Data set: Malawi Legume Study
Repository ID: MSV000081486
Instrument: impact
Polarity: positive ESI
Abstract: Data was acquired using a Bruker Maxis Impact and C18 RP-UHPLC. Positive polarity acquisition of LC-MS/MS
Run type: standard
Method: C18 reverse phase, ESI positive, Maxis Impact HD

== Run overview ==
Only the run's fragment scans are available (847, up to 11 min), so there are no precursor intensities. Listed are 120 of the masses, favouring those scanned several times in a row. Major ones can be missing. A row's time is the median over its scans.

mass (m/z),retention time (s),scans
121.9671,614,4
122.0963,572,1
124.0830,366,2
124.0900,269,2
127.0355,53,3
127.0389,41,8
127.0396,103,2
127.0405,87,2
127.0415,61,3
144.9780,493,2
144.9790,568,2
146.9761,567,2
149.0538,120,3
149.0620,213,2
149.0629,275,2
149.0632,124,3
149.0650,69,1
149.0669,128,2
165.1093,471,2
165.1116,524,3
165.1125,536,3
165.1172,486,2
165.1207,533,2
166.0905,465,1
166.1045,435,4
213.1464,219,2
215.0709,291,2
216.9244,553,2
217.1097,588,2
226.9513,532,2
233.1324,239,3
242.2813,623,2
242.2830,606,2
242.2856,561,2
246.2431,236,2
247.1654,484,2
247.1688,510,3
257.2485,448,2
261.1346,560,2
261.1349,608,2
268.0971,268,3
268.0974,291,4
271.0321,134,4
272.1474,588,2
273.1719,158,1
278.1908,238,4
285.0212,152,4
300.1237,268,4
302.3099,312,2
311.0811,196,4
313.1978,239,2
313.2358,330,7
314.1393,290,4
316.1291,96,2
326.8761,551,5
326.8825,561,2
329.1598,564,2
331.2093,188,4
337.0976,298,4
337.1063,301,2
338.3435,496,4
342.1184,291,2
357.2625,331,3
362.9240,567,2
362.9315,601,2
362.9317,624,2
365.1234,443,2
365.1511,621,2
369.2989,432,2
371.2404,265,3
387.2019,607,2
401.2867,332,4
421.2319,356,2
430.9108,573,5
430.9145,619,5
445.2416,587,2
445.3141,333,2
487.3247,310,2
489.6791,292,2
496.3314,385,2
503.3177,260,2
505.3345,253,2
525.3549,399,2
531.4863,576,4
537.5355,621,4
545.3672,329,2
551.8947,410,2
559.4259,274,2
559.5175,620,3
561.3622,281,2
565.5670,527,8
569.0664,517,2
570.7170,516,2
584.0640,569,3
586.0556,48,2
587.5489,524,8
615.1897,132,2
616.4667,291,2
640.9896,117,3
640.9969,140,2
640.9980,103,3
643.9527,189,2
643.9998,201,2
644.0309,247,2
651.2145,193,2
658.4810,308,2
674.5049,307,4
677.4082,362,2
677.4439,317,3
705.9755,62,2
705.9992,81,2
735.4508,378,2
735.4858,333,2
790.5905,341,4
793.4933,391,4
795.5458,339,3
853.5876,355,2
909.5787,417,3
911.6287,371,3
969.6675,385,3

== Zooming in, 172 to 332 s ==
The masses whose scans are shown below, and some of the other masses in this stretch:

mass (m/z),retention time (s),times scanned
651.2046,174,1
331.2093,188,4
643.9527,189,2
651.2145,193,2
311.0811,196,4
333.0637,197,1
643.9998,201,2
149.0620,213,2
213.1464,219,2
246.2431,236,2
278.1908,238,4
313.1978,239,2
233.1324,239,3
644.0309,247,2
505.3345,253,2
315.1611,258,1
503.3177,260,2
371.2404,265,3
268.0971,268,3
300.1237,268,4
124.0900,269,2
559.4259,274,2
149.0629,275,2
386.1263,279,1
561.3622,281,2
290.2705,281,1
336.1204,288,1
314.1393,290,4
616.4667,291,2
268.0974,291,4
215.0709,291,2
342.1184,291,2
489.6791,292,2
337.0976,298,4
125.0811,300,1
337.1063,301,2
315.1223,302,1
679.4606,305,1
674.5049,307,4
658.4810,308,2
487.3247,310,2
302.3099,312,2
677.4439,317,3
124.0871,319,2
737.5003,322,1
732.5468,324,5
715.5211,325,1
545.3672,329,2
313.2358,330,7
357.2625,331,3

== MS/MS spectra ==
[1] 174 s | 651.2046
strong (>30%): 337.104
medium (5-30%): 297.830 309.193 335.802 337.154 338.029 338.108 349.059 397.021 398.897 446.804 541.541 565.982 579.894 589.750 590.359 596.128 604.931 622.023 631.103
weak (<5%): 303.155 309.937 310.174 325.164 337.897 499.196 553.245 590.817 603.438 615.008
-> Ion formula probably C32H36NaO13+.
Peaks: 303.155 = C16H24NaO4+; 337.104 = C18H18NaO5+; 337.154 = C23H22NaO+

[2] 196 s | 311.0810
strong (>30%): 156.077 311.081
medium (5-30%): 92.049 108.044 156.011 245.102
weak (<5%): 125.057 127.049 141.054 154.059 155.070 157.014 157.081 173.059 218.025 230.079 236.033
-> Putatively Sulfadimethoxine (C12H14N4O4S, [M+H]+): COc1cc(NS(=O)(=O)c2ccc(N)cc2)nc(OC)n1 Alternative with the same formula: Sulfadoxine (COc1ncnc(NS(=O)(=O)c2ccc(N)cc2)c1OC).
Peaks: 92.049 = C6H6N+; 108.044 = C6H6NO+; 155.070 = C8H11O3+; 156.011 = C6H6NO2S+; 156.077 = C6H10N3O2+; 218.025 = C6H8N3O4S+ loss of C6H7N; 245.102 = C12H13N4O2+ loss of H2O2S; 311.081 = C12H15N4O4S+ precursor

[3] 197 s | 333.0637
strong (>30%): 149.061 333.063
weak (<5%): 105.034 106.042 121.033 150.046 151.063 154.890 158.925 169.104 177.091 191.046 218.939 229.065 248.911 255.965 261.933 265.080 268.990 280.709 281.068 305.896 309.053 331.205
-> Appears at about the same time as scan 2, and together they fit one molecule, C12H14N4O4S, as [M+H]+ there and [M+Na]+ here. [M+Na]+ of C12H14N4O4S; probably Sulfadimethoxine, COc1cc(NS(=O)(=O)c2ccc(N)cc2)nc(OC)n1 or a near isomer. Another ion of the same compound would help confirm this.
Peaks: 105.034 = C7H5O+; 121.033 = C4H9O2S+; 333.063 = C12H14N4NaO4S+ precursor

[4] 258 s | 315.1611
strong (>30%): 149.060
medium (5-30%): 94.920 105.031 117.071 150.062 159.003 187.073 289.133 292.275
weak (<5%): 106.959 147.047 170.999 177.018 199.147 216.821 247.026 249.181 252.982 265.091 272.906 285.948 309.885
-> Likely formula C19H22O4 ([M+H]+, ion C19H23O4+). A better scan would help confirm this.
Peaks: 117.071 = C9H9+; 149.060 = C9H9O2+; 177.018 = C9H5O4+

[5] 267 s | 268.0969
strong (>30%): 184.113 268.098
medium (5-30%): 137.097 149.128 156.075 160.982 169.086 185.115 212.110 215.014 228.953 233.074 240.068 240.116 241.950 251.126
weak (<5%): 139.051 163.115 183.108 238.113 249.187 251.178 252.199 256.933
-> Ion formula probably C16H14NO3+.

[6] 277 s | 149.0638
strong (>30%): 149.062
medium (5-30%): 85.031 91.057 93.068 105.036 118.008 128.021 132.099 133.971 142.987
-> Ion formula probably C6H13O2S+. A better scan would help confirm this.

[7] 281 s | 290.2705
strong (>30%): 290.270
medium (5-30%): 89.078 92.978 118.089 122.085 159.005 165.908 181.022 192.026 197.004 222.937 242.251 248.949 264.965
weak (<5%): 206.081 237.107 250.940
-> Ion formula probably C16H36NO3+. A better scan would help confirm this.

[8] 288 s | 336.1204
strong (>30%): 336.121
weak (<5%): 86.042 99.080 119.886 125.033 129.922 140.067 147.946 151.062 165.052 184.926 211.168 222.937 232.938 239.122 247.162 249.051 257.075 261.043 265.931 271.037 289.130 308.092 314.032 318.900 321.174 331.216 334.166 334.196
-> Composition C18H19NNaO4+; not identified further. Another ion of the same compound would help confirm this.

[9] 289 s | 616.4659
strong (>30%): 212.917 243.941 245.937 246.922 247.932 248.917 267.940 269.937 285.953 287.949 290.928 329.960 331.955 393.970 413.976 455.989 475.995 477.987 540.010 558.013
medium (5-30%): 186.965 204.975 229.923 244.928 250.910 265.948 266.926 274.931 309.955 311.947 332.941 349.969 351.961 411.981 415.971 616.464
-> Ion formula probably C30H66NO11+. A better scan would help confirm this. Much of the strong signal is not assigned to this ion.

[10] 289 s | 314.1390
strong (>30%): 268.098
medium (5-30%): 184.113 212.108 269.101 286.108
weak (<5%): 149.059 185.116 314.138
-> [M+H]+ of C18H19NO4, probably Coumarin 314, CCOC(=O)c1cc2cc3c4c(c2oc1=O)CCCN4CCC3.
Ranked candidates for C18H19NO4 [M+H]+: Coumarin 314, CCOC(=O)c1cc2cc3c4c(c2oc1=O)CCCN4CCC3: 0.89; not listed: 0.11
Peaks: 184.113 = C13H14N+; 212.108 = C14H14NO+; 268.098 = C16H14NO3+ loss of C2H6O; 286.108 = C16H16NO4+ loss of C2H4; 314.138 = C18H20NO4+ precursor

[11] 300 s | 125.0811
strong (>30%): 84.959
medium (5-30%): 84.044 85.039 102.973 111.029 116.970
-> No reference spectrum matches. Formula: undetermined.

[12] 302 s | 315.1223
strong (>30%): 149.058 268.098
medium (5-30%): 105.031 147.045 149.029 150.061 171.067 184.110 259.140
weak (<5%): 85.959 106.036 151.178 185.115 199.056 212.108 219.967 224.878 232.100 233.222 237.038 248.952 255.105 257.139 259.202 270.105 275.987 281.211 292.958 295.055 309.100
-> Ion formula probably C18H19O5+. Much of the strong signal is not assigned to this ion.

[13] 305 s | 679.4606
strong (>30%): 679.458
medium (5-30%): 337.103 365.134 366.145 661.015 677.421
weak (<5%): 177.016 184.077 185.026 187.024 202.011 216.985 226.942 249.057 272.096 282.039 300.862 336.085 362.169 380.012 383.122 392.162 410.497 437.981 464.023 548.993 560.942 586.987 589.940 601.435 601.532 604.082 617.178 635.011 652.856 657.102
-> Ion formula probably C33H68NaO12+. Another ion of the same compound would help confirm this.

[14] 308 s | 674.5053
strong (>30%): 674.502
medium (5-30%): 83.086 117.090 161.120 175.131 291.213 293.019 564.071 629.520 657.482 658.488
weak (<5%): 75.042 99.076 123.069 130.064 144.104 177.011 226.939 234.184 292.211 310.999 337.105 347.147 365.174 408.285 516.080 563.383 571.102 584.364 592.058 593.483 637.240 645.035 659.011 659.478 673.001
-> Ion formula probably C33H72NO12+. A better scan would help confirm this.

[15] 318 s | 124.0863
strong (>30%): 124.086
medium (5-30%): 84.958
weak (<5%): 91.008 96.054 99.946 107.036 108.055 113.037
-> Ion formula probably C6H10N3+. A better scan would help confirm this.

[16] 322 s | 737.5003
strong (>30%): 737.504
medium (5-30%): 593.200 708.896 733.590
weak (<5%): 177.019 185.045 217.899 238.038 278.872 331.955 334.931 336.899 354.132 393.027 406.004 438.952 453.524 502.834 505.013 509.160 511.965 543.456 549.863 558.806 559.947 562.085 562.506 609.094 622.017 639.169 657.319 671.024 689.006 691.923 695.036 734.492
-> Composition C36H74NaO13+; not identified further. Another ion of the same compound would help confirm this.

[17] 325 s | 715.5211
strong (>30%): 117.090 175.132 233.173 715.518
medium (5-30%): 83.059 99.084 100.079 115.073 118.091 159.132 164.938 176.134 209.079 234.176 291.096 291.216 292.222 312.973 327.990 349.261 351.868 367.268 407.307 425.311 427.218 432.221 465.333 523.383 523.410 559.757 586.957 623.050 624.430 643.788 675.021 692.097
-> Composition C36H75O13+; not identified further. A better scan would help confirm this.
Peaks: 175.132 = C9H19O3+; 233.173 = C12H25O4+; 291.216 = C15H31O5+; 349.261 = C18H37O6+; 367.268 = C18H39O7+; 425.311 = C21H45O8+; 523.383 = C27H55O9+; 715.518 = C36H75O13+ precursor

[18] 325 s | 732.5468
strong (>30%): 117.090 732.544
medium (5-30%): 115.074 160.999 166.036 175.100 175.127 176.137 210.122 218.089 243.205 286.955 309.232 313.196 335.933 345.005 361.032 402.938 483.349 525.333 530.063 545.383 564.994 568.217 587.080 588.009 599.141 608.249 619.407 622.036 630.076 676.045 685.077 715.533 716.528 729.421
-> Ion formula probably C36H78NO13+.

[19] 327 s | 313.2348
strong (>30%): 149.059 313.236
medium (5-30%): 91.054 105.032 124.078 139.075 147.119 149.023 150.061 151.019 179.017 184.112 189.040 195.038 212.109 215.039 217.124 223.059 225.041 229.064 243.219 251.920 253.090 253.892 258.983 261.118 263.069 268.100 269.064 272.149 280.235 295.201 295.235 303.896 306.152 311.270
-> Likely formula C18H32O4 ([M+H]+, ion C18H33O4+). A better scan would help confirm this.
Peaks: 91.054 = C7H7+; 139.075 = C8H11O2+; 149.059 = C9H9O2+; 313.236 = C18H33O4+ precursor

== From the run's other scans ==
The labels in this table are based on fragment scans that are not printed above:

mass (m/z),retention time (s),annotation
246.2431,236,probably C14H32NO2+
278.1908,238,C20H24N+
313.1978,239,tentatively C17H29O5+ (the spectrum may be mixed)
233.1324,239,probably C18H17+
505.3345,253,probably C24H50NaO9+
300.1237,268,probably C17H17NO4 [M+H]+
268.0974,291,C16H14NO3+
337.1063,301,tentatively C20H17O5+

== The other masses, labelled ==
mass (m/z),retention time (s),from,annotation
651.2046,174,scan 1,tentatively C32H36NaO13+
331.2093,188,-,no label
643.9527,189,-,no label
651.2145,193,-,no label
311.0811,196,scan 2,"putatively Sulfadimethoxine or an isomer, C12H14N4O4S [M+H]+, often an added standard"
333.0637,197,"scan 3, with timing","probably [M+Na]+ of the molecule that gives 311.0811 (putatively Sulfadimethoxine or an isomer), often an added standard"
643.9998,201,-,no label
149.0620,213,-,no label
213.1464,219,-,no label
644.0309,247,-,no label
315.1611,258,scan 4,probably C19H22O4 [M+H]+
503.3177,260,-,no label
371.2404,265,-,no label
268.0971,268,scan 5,tentatively C16H14NO3+
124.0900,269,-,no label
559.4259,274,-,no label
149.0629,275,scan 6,tentatively C6H13O2S+
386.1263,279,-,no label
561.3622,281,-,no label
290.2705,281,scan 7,tentatively C16H36NO3+
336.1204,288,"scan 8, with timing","probably [M+Na]+ of the molecule that gives 314.1393 (likely Coumarin 314), usually a lab contaminant"
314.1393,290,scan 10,"likely Coumarin 314, C18H19NO4 [M+H]+, usually a lab contaminant"
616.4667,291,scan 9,tentatively C30H66NO11+ (the spectrum may be mixed)
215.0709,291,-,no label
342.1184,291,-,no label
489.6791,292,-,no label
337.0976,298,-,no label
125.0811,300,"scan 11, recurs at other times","no label (perhaps background, or a peak's tail)"
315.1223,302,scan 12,tentatively C18H19O5+ (the spectrum may be mixed)
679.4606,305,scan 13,tentatively C33H68NaO12+
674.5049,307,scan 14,tentatively C33H72NO12+
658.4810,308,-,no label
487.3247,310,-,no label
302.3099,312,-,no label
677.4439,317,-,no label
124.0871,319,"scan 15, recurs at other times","tentatively C6H10N3+ (perhaps background, or a peak's tail)"
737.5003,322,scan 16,probably C36H74NaO13+
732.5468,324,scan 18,tentatively C36H78NO13+
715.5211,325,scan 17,probably C36H75O13+
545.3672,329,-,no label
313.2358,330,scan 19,probably C18H32O4 [M+H]+
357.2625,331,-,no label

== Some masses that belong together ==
- At 196 s, 2 masses probably come from one molecule, putatively Sulfadimethoxine or an isomer (C12H14N4O4S), often an added standard: 311.0811 [M+H]+ and 333.0637 [M+Na]+.
- At 290 s, 2 masses probably come from one molecule, likely Coumarin 314 (C18H19NO4), usually a lab contaminant: 314.1393 [M+H]+ and 336.1204 [M+Na]+.